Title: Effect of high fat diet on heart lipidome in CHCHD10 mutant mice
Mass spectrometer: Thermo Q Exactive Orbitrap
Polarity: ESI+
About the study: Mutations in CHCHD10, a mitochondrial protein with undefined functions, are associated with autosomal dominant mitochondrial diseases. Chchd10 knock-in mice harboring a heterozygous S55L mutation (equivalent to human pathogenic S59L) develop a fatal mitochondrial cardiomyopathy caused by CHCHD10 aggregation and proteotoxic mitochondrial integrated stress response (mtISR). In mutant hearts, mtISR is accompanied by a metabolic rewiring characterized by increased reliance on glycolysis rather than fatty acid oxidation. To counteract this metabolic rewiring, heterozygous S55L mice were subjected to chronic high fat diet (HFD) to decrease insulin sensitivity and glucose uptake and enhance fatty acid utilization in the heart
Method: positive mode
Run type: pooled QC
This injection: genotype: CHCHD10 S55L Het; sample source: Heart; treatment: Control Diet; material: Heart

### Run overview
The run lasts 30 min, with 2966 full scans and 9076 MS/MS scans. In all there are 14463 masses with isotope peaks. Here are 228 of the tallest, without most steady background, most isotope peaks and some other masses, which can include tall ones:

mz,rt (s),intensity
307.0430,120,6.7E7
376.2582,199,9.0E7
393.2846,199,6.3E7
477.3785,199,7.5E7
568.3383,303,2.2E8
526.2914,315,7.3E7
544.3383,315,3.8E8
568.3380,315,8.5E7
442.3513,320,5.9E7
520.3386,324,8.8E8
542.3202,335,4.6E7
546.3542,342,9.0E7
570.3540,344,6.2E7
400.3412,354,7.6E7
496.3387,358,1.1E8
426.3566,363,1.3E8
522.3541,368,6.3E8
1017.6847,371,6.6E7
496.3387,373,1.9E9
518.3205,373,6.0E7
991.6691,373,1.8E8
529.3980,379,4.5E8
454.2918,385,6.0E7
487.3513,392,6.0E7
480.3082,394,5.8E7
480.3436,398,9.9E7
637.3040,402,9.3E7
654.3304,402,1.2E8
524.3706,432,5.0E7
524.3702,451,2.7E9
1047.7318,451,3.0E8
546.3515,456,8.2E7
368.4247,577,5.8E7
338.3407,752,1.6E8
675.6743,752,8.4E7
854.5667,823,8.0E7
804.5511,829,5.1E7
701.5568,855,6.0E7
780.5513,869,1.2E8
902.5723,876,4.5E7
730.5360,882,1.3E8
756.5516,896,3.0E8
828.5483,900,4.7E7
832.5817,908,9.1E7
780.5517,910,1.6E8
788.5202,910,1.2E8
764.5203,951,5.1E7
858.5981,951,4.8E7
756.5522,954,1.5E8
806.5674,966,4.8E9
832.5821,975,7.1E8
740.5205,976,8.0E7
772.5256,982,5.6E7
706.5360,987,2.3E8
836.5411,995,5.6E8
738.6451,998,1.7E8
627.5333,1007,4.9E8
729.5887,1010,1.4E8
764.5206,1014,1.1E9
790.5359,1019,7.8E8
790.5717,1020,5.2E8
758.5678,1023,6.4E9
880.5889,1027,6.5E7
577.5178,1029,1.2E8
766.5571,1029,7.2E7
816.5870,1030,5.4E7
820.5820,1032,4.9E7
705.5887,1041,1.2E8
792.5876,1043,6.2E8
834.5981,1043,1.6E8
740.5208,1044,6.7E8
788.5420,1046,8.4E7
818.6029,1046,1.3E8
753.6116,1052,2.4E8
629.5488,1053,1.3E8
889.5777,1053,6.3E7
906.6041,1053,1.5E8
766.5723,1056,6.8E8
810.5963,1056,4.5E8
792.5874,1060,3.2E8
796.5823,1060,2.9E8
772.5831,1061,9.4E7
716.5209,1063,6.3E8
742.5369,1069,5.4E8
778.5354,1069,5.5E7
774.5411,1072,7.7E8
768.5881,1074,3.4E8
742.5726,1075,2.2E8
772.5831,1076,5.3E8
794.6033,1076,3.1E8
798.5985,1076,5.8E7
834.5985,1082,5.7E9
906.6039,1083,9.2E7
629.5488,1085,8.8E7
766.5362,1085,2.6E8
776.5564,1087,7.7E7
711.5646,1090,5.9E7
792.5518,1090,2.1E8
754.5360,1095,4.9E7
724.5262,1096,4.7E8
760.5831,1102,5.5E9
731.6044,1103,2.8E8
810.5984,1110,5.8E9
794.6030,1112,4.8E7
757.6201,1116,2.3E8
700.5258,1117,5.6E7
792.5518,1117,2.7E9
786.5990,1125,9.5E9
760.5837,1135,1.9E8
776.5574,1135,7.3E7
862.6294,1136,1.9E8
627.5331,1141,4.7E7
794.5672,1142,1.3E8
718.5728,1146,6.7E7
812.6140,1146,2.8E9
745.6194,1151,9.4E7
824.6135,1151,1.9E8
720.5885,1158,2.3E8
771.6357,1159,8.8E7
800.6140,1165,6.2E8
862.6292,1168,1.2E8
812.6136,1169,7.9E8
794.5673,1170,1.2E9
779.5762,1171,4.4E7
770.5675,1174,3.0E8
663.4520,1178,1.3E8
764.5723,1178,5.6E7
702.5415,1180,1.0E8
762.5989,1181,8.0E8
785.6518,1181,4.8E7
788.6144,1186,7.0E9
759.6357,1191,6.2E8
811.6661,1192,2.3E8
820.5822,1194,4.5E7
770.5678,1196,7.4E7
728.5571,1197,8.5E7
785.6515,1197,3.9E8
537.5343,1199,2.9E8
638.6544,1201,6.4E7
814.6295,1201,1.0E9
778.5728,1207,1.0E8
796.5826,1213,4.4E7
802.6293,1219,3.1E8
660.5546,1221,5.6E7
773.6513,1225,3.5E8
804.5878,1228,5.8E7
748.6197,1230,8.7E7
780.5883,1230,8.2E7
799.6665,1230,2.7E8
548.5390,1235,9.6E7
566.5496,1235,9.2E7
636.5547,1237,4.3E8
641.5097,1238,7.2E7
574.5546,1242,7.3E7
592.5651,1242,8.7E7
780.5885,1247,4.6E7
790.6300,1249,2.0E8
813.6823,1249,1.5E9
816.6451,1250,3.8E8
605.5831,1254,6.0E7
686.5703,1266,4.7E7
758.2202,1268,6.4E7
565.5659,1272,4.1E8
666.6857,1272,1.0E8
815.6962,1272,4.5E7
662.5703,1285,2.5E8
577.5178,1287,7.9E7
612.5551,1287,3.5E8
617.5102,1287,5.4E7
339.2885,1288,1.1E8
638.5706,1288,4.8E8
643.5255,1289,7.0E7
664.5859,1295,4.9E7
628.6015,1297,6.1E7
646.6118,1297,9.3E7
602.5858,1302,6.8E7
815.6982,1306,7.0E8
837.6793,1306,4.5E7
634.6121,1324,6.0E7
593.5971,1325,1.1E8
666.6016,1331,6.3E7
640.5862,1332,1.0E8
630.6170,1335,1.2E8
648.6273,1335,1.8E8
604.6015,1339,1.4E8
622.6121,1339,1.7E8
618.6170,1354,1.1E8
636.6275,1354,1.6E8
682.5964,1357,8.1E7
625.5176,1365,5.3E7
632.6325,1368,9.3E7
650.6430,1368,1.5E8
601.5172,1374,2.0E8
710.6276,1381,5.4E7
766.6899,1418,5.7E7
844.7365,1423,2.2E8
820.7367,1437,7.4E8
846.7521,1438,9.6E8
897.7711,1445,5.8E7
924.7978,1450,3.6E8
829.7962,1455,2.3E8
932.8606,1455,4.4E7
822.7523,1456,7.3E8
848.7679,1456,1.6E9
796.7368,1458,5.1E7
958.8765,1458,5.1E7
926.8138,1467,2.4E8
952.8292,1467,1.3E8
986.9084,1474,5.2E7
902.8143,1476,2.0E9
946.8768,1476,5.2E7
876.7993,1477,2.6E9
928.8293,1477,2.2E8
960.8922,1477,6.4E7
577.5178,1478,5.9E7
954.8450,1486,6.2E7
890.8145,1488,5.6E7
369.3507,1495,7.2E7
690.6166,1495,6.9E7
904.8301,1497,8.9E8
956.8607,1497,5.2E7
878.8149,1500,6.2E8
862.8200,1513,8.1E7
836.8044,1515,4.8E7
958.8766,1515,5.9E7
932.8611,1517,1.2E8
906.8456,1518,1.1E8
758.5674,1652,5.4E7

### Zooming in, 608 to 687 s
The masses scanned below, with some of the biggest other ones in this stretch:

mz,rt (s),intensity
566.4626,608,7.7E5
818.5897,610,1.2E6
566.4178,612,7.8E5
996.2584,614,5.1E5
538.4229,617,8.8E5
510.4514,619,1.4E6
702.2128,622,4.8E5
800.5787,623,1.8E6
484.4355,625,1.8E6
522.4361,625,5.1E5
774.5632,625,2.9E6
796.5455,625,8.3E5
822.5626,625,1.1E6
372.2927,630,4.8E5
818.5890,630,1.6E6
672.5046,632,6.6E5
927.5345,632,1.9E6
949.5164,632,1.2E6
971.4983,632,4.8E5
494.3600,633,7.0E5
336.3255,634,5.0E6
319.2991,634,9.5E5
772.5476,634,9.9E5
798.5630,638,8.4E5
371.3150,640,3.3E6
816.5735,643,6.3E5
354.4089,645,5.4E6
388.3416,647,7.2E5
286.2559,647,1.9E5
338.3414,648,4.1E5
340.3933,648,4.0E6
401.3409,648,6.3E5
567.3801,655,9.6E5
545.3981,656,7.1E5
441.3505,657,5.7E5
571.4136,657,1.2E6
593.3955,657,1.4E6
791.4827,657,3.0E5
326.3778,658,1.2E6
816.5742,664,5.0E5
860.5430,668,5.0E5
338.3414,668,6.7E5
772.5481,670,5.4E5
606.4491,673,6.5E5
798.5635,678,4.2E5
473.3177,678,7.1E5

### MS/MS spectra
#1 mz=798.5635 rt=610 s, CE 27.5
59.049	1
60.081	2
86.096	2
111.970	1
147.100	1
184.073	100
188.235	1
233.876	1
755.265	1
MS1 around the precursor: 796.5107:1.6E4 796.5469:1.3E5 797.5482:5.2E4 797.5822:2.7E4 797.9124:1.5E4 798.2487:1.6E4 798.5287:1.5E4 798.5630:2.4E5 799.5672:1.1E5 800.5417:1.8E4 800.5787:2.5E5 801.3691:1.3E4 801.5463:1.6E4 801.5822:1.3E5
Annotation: C44H81NO9P+; most likely C44H80NO9P as [M+H]+. No structure assigned. Class: Glycerophospholipids.

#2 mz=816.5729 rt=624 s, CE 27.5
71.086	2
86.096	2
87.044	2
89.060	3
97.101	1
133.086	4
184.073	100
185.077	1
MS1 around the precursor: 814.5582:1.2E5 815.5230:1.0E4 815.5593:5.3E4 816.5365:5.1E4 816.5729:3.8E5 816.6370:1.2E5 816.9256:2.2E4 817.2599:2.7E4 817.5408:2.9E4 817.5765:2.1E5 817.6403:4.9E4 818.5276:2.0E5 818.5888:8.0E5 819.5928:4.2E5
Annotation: A weak lead: PC 36:3;O2, C44H82NO10P, [M+H]+. This scan alone may not settle the call.

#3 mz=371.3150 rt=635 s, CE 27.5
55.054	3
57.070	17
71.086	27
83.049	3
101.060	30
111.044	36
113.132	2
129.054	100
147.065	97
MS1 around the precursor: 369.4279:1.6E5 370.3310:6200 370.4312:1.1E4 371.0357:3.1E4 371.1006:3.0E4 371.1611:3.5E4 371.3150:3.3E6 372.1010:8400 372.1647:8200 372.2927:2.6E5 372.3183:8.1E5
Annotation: Putatively Di(2-ethylhexyl) adipate (C22H42O4, [M+H]+): C(CC)(CCCC)COC(=O)CCCCC(=O)OCC(CC)CCCC No standard was run, so an isomer is possible.
Peaks: 147.065 = C6H11O4+; 129.054 = C6H9O3+; 111.044 = C6H7O2+; 101.060 = C5H9O2+; 71.086 = C5H11+; 57.070 = C4H9+ (piece *CCCC); 55.054 = C4H7+

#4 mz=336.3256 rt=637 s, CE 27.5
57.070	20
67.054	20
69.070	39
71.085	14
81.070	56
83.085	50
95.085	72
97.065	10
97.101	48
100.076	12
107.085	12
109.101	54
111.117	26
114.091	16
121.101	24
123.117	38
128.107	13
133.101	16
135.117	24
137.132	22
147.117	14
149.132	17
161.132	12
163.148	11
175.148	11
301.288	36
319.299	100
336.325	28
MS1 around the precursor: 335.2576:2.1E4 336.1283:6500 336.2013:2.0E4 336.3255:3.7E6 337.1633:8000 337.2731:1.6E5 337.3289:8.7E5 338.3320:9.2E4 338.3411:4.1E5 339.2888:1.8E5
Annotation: C22H42NO+; most likely C22H41NO as [M+H]+. No structure assigned.
Peaks: 336.325 = C22H42NO+ precursor; 319.299 = C22H39O+ (loss of NH3); 301.288 = C22H37+ (loss of H2O + NH3); 175.148 = C13H19+; 163.148 = C12H19+; 161.132 = C12H17+; 149.132 = C11H17+; 147.117 = C11H15+; 137.132 = C10H17+; 135.117 = C10H15+; 133.101 = C10H13+; 128.107 = C7H14NO+; 123.117 = C9H15+; 121.101 = C9H13+; 114.091 = C6H12NO+; 111.117 = C8H15+; 109.101 = C8H13+; 107.085 = C8H11+; 100.076 = C5H10NO+; 97.101 = C7H13+; 97.065 = C6H9O+; 95.085 = C7H11+; 83.085 = C6H11+; 81.070 = C6H9+; 71.085 = C5H11+; 69.070 = C5H9+; 67.054 = C5H7+; 57.070 = C4H9+

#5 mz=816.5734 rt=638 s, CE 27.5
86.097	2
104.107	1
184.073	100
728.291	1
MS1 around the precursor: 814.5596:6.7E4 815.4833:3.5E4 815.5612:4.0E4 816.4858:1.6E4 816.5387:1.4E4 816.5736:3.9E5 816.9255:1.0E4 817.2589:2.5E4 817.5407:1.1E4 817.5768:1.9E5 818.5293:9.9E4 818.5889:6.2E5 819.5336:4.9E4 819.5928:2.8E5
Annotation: C44H83NO10P+; most likely C44H82NO10P as [M+H]+. No structure assigned. Class: Glycerophospholipids.
Chance of each structure for C44H82NO10P [M+H]+: CCCCCCCCCCCCCCCCOCC(COP(=O)([O-])OCC[N+](C)(C)C)OC(=O)CCCC=CCC1C2CC(OO2)C1C=CC(O)CCCCC 0.12; not listed 0.88

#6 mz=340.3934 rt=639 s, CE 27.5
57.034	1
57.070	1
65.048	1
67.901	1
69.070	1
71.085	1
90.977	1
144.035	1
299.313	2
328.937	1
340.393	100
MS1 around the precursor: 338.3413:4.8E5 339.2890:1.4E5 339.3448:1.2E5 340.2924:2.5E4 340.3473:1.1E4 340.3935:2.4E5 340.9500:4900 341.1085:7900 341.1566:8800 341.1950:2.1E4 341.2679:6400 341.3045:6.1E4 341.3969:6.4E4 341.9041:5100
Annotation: Ion formula probably C23H50N+. This scan alone may not settle the call.

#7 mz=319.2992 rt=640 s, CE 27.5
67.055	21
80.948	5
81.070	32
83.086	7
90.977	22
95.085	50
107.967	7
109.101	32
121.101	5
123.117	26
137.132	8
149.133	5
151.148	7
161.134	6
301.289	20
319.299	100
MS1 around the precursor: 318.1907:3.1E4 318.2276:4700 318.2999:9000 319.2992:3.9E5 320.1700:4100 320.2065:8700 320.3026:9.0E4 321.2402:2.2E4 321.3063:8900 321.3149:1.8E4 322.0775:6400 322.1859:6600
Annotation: Appears at about the same time as scan 4, and together they fit one molecule, C22H41NO, as [M+H]+ there and [M+H-NH3]+ here. So this ion is probably C22H39O+.
Peaks: 319.299 = C22H39O+ precursor; 301.289 = C22H37+ (loss of H2O); 151.148 = C11H19+; 149.133 = C11H17+; 137.132 = C10H17+; 123.117 = C9H15+; 121.101 = C9H13+; 109.101 = C8H13+; 95.085 = C7H11+; 83.086 = C6H11+; 81.070 = C6H9+; 67.055 = C5H7+

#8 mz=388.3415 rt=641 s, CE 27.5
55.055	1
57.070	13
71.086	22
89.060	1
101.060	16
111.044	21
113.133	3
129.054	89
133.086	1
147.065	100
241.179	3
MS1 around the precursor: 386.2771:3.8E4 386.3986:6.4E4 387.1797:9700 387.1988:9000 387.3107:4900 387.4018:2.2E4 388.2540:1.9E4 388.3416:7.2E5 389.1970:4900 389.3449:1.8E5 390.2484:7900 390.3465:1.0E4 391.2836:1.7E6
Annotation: Ion formula C22H46NO4+; adduct and structure open. Class: Fatty Acyls.
Peaks: 147.065 = C6H11O4+; 129.054 = C6H9O3+; 111.044 = C6H7O2+; 101.060 = C5H9O2+; 71.086 = C5H11+; 57.070 = C4H9+

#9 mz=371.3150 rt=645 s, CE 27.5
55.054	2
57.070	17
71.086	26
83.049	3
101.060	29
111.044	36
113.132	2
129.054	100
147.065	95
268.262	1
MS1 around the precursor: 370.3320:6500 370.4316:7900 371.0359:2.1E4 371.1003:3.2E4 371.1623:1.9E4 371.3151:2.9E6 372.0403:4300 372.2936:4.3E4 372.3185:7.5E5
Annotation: [M+H]+, C22H42O4, CCCCC(CC)COC(=O)CCCCC(=O)OCC(CC)CCCC, Di(2-ethylhexyl) adipate [level 2] Stereochemistry is not determined. (Lipids and lipid-like molecules / Fatty Acyls).
Peaks: 147.065 = C6H11O4+; 129.054 = C6H9O3+; 111.044 = C6H7O2+; 101.060 = C5H9O2+; 71.086 = C5H11+; 57.070 = C4H9+ (piece *CCCC); 55.054 = C4H7+

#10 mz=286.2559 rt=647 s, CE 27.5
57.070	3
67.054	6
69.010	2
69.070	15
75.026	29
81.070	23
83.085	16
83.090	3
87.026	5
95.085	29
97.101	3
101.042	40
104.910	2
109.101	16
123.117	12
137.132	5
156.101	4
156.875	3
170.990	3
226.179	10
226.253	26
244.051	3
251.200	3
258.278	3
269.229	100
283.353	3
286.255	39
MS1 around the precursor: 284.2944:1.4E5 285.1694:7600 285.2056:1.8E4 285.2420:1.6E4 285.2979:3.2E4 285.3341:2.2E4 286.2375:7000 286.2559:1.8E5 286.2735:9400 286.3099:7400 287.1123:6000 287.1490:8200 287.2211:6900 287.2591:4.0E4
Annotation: C17H36NS+; most likely C17H35NS as [M+H]+. No structure assigned.
Chance of each structure for C17H35NS [M+H]+: CCCCCCCCCCCCCCC1NCCS1 (in silico) 0.17; 2-tridecylthiomorpholine, CCCCCCCCCCCCCC1CNCCS1 0.05; not listed 0.78
Peaks: 286.255 = C17H36NS+ precursor; 269.229 = C17H33S+ (loss of NH3); 226.253 = C15H32N+ (loss of C2H4S); 137.132 = C10H17+; 123.117 = C9H15+; 109.101 = C8H13+; 101.042 = C5H9S+; 95.085 = C7H11+; 87.026 = C4H7S+; 83.085 = C6H11+; 81.070 = C6H9+; 75.026 = C3H7S+; 69.070 = C5H9+; 67.054 = C5H7+

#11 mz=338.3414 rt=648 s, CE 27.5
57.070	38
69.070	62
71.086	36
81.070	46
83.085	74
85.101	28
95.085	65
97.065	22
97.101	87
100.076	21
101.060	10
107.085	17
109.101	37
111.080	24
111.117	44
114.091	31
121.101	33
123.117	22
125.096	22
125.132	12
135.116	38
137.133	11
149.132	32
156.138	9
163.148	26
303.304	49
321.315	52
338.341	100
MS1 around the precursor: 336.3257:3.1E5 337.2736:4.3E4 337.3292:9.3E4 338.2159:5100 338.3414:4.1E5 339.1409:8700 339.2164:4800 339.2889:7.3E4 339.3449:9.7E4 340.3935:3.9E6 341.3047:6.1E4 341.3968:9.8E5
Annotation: C22H44NO+; most likely C22H43NO as [M+H]+. No structure assigned. Class: Fatty Acyls.
Peaks: 338.341 = C22H44NO+ precursor; 321.315 = C22H41O+ (loss of NH3); 303.304 = C22H39+ (loss of H2O + NH3); 163.148 = C12H19+; 156.138 = C9H18NO+; 149.132 = C11H17+; 137.133 = C10H17+; 135.116 = C10H15+; 125.132 = C9H17+; 125.096 = C8H13O+; 123.117 = C9H15+; 121.101 = C9H13+; 114.091 = C6H12NO+; 111.117 = C8H15+; 111.080 = C7H11O+; 109.101 = C8H13+; 107.085 = C8H11+; 100.076 = C5H10NO+; 97.101 = C7H13+; 97.065 = C6H9O+; 95.085 = C7H11+; 85.101 = C6H13+; 83.085 = C6H11+; 81.070 = C6H9+; 71.086 = C5H11+; 69.070 = C5H9+; 57.070 = C4H9+

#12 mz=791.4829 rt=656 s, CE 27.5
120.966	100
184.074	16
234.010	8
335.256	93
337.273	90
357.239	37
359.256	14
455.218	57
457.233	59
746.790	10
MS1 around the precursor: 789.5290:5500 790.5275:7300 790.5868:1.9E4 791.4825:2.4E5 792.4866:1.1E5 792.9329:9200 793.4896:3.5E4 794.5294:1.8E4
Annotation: Ion formula C42H73NaO10P+; adduct and structure open. This ion alone may not settle the call.
Peaks: 455.218 = C23H36O7P+; 359.256 = C21H36NaO3+; 337.273 = C21H37O3+

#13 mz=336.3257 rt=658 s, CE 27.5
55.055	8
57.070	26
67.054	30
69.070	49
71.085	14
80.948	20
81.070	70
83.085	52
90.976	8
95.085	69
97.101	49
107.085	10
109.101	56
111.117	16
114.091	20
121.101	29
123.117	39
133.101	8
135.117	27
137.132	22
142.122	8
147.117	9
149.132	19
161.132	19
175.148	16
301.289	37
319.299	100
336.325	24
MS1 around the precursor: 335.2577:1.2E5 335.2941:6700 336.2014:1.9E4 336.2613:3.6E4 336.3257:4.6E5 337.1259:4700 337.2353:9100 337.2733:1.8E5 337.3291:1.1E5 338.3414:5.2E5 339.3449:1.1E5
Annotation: A weak lead: FA 22:2 amide, C22H41NO, [M+H]+.
Peaks: 336.325 = C22H42NO+ precursor; 319.299 = C22H39O+ (loss of NH3); 301.289 = C22H37+ (loss of H2O + NH3); 175.148 = C13H19+; 161.132 = C12H17+; 149.132 = C11H17+; 147.117 = C11H15+; 142.122 = C8H16NO+; 137.132 = C10H17+; 135.117 = C10H15+; 133.101 = C10H13+; 123.117 = C9H15+; 121.101 = C9H13+; 114.091 = C6H12NO+; 111.117 = C8H15+; 109.101 = C8H13+; 107.085 = C8H11+; 97.101 = C7H13+; 95.085 = C7H11+; 83.085 = C6H11+; 81.070 = C6H9+; 71.085 = C5H11+; 69.070 = C5H9+; 67.054 = C5H7+; 57.070 = C4H9+; 55.055 = C4H7+

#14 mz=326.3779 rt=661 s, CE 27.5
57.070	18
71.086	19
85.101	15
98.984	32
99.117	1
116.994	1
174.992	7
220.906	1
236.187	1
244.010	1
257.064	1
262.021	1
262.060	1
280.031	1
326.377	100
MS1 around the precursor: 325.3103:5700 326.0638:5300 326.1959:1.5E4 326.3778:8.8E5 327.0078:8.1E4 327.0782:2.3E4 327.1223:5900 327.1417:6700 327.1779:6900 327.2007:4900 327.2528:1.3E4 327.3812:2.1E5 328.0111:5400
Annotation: Ion formula probably C22H48N+. The call may need more than this one scan.
Peaks: 326.377 = C22H48N+ precursor; 85.101 = C6H13+; 71.086 = C5H11+; 57.070 = C4H9+

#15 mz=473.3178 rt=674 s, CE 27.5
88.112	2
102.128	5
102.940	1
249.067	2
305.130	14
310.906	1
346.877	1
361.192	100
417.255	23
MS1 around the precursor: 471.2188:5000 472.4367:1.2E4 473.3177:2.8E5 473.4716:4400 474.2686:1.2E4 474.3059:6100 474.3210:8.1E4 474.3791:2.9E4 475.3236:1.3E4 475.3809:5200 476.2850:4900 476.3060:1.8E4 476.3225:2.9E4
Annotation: Ion formula probably C29H46O3P+. Class: Benzene and substituted derivatives.
Peaks: 417.255 = C25H38O3P+ (loss of C4H8); 361.192 = C21H30O3P+; 305.130 = C17H22O3P+

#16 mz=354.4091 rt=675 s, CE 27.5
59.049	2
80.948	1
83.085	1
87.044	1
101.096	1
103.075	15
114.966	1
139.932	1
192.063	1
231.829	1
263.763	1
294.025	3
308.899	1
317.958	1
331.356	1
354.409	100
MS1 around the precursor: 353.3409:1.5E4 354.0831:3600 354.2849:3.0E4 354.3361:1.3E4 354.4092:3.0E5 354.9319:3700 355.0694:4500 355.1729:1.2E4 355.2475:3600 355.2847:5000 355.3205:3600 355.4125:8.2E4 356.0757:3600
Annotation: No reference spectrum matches. Formula: undetermined. Low-mass fragments fit 103.075 C5H11O2+, 87.044 C4H7O2+, 59.049 C3H7O+.

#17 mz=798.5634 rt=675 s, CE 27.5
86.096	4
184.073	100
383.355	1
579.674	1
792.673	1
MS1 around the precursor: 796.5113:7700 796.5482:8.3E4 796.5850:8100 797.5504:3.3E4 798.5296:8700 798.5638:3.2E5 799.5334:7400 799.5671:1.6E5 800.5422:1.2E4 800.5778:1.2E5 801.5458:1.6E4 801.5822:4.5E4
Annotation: C44H81NO9P+; most likely C44H80NO9P as [M+H]+. No structure assigned.
Peaks: 86.096 = C5H12N+

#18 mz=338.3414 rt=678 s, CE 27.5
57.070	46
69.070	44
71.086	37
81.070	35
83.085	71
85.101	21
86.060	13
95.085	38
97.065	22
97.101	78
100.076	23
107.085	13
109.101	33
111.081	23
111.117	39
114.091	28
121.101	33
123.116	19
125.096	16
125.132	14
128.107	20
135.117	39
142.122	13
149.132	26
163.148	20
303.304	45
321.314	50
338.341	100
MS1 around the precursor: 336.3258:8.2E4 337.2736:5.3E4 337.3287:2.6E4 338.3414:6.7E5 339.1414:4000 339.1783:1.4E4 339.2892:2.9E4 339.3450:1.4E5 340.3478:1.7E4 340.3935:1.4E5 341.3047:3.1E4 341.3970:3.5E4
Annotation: C22H44NO+; most likely C22H43NO as [M+H]+. No structure assigned. Class: Fatty Acyls.
Peaks: 338.341 = C22H44NO+ precursor; 321.314 = C22H41O+ (loss of NH3); 303.304 = C22H39+ (loss of H2O + NH3); 163.148 = C12H19+; 149.132 = C11H17+; 142.122 = C8H16NO+; 135.117 = C10H15+; 128.107 = C7H14NO+; 125.132 = C9H17+; 125.096 = C8H13O+; 123.116 = C9H15+; 121.101 = C9H13+; 114.091 = C6H12NO+; 111.117 = C8H15+; 111.081 = C7H11O+; 109.101 = C8H13+; 107.085 = C8H11+; 100.076 = C5H10NO+; 97.101 = C7H13+; 97.065 = C6H9O+; 95.085 = C7H11+; 86.060 = C4H8NO+; 85.101 = C6H13+; 83.085 = C6H11+; 81.070 = C6H9+; 71.086 = C5H11+; 69.070 = C5H9+; 57.070 = C4H9+

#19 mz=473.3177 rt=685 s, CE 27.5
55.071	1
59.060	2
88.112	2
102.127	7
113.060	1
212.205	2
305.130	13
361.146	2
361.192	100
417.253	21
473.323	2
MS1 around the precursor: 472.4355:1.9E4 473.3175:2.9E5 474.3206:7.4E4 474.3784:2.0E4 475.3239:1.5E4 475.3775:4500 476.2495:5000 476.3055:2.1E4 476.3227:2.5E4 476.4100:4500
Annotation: Ion formula probably C29H46O3P+. Class: Benzene and substituted derivatives.
Peaks: 473.323 = C29H46O3P+ precursor; 417.253 = C25H38O3P+ (loss of C4H8); 361.192 = C21H30O3P+; 305.130 = C17H22O3P+

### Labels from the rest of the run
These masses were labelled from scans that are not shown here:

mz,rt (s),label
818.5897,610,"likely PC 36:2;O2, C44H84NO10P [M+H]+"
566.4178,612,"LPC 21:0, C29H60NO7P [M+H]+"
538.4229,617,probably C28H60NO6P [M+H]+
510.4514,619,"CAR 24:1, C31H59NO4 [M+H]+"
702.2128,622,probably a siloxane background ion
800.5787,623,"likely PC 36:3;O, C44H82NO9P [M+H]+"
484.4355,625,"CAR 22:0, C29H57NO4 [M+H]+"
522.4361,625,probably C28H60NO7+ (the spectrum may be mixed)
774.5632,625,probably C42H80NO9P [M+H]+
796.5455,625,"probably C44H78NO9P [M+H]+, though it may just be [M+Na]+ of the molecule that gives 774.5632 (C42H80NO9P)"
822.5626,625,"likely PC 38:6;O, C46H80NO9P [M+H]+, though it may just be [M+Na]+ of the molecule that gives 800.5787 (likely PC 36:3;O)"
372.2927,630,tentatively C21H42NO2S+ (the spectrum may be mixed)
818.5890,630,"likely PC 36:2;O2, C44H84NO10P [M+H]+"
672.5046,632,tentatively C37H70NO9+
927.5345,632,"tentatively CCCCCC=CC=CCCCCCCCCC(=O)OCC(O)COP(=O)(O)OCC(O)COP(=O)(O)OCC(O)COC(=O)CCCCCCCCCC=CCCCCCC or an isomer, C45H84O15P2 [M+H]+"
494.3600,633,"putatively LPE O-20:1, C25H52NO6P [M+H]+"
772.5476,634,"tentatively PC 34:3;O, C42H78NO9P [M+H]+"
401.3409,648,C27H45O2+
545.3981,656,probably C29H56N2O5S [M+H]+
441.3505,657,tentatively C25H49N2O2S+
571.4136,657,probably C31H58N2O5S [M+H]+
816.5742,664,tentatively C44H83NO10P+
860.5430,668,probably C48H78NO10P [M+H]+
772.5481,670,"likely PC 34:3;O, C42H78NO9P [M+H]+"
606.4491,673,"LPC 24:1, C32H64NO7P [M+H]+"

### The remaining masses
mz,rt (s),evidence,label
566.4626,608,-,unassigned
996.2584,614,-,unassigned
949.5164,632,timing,probably [M+Na]+ of the molecule that gives 927.5345 (C45H84O15P2)
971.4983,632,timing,probably [M+2Na-H]+ of the molecule that gives 927.5345 (C45H84O15P2)
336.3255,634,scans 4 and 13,"tentatively FA 22:2 amide, C22H41NO [M+H]+, usually a lab contaminant"
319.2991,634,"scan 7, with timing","probably [M+H-NH3]+ of the molecule that gives 336.3255 (tentatively FA 22:2 amide), usually a lab contaminant"
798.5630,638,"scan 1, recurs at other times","probably C44H80NO9P [M+H]+ (perhaps background, or a peak's tail)"
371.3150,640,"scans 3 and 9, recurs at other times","putatively Di(2-ethylhexyl) adipate, C22H42O4 [M+H]+, usually a lab contaminant (perhaps background, or a peak's tail)"
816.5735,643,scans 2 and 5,"tentatively PC 36:3;O2, C44H82NO10P [M+H]+"
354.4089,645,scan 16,unassigned
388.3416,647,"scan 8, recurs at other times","C22H46NO4+ (perhaps background, or a peak's tail)"
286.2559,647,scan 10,probably C17H35NS [M+H]+
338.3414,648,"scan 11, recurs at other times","probably C22H43NO [M+H]+ (perhaps background, or a peak's tail)"
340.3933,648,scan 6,tentatively C23H50N+
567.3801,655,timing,probably [M+Na]+ of the molecule that gives 545.3981 (C29H56N2O5S)
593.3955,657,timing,probably [M+Na]+ of the molecule that gives 571.4136 (C31H58N2O5S)
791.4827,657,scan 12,probably C42H73NaO10P+
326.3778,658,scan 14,tentatively C22H48N+
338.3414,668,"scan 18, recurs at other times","probably C22H43NO [M+H]+ (perhaps background, or a peak's tail)"
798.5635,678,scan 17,probably C44H80NO9P [M+H]+
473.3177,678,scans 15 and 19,tentatively C29H46O3P+

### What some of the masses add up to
- At 632 s, 3 masses probably come from one molecule, tentatively CCCCCC=CC=CCCCCCCCCC(=O)OCC(O)COP(=O)(O)OCC(O)COP(=O)(O)OCC(O)COC(=O)CCCCCCCCCC=CCCCCCC or an isomer (C45H84O15P2): 927.5345 [M+H]+, 949.5164 [M+Na]+ and 971.4983 [M+2Na-H]+.
- At 634 s, 2 masses probably come from one molecule, tentatively FA 22:2 amide (C22H41NO), usually a lab contaminant: 336.3255 [M+H]+ and 319.2991 [M+H-NH3]+.
- At 656 s, 2 masses probably come from one molecule, C29H56N2O5S: 545.3981 [M+H]+ and 567.3801 [M+Na]+.
- At 657 s, 2 masses probably come from one molecule, C31H58N2O5S: 571.4136 [M+H]+ and 593.3955 [M+Na]+.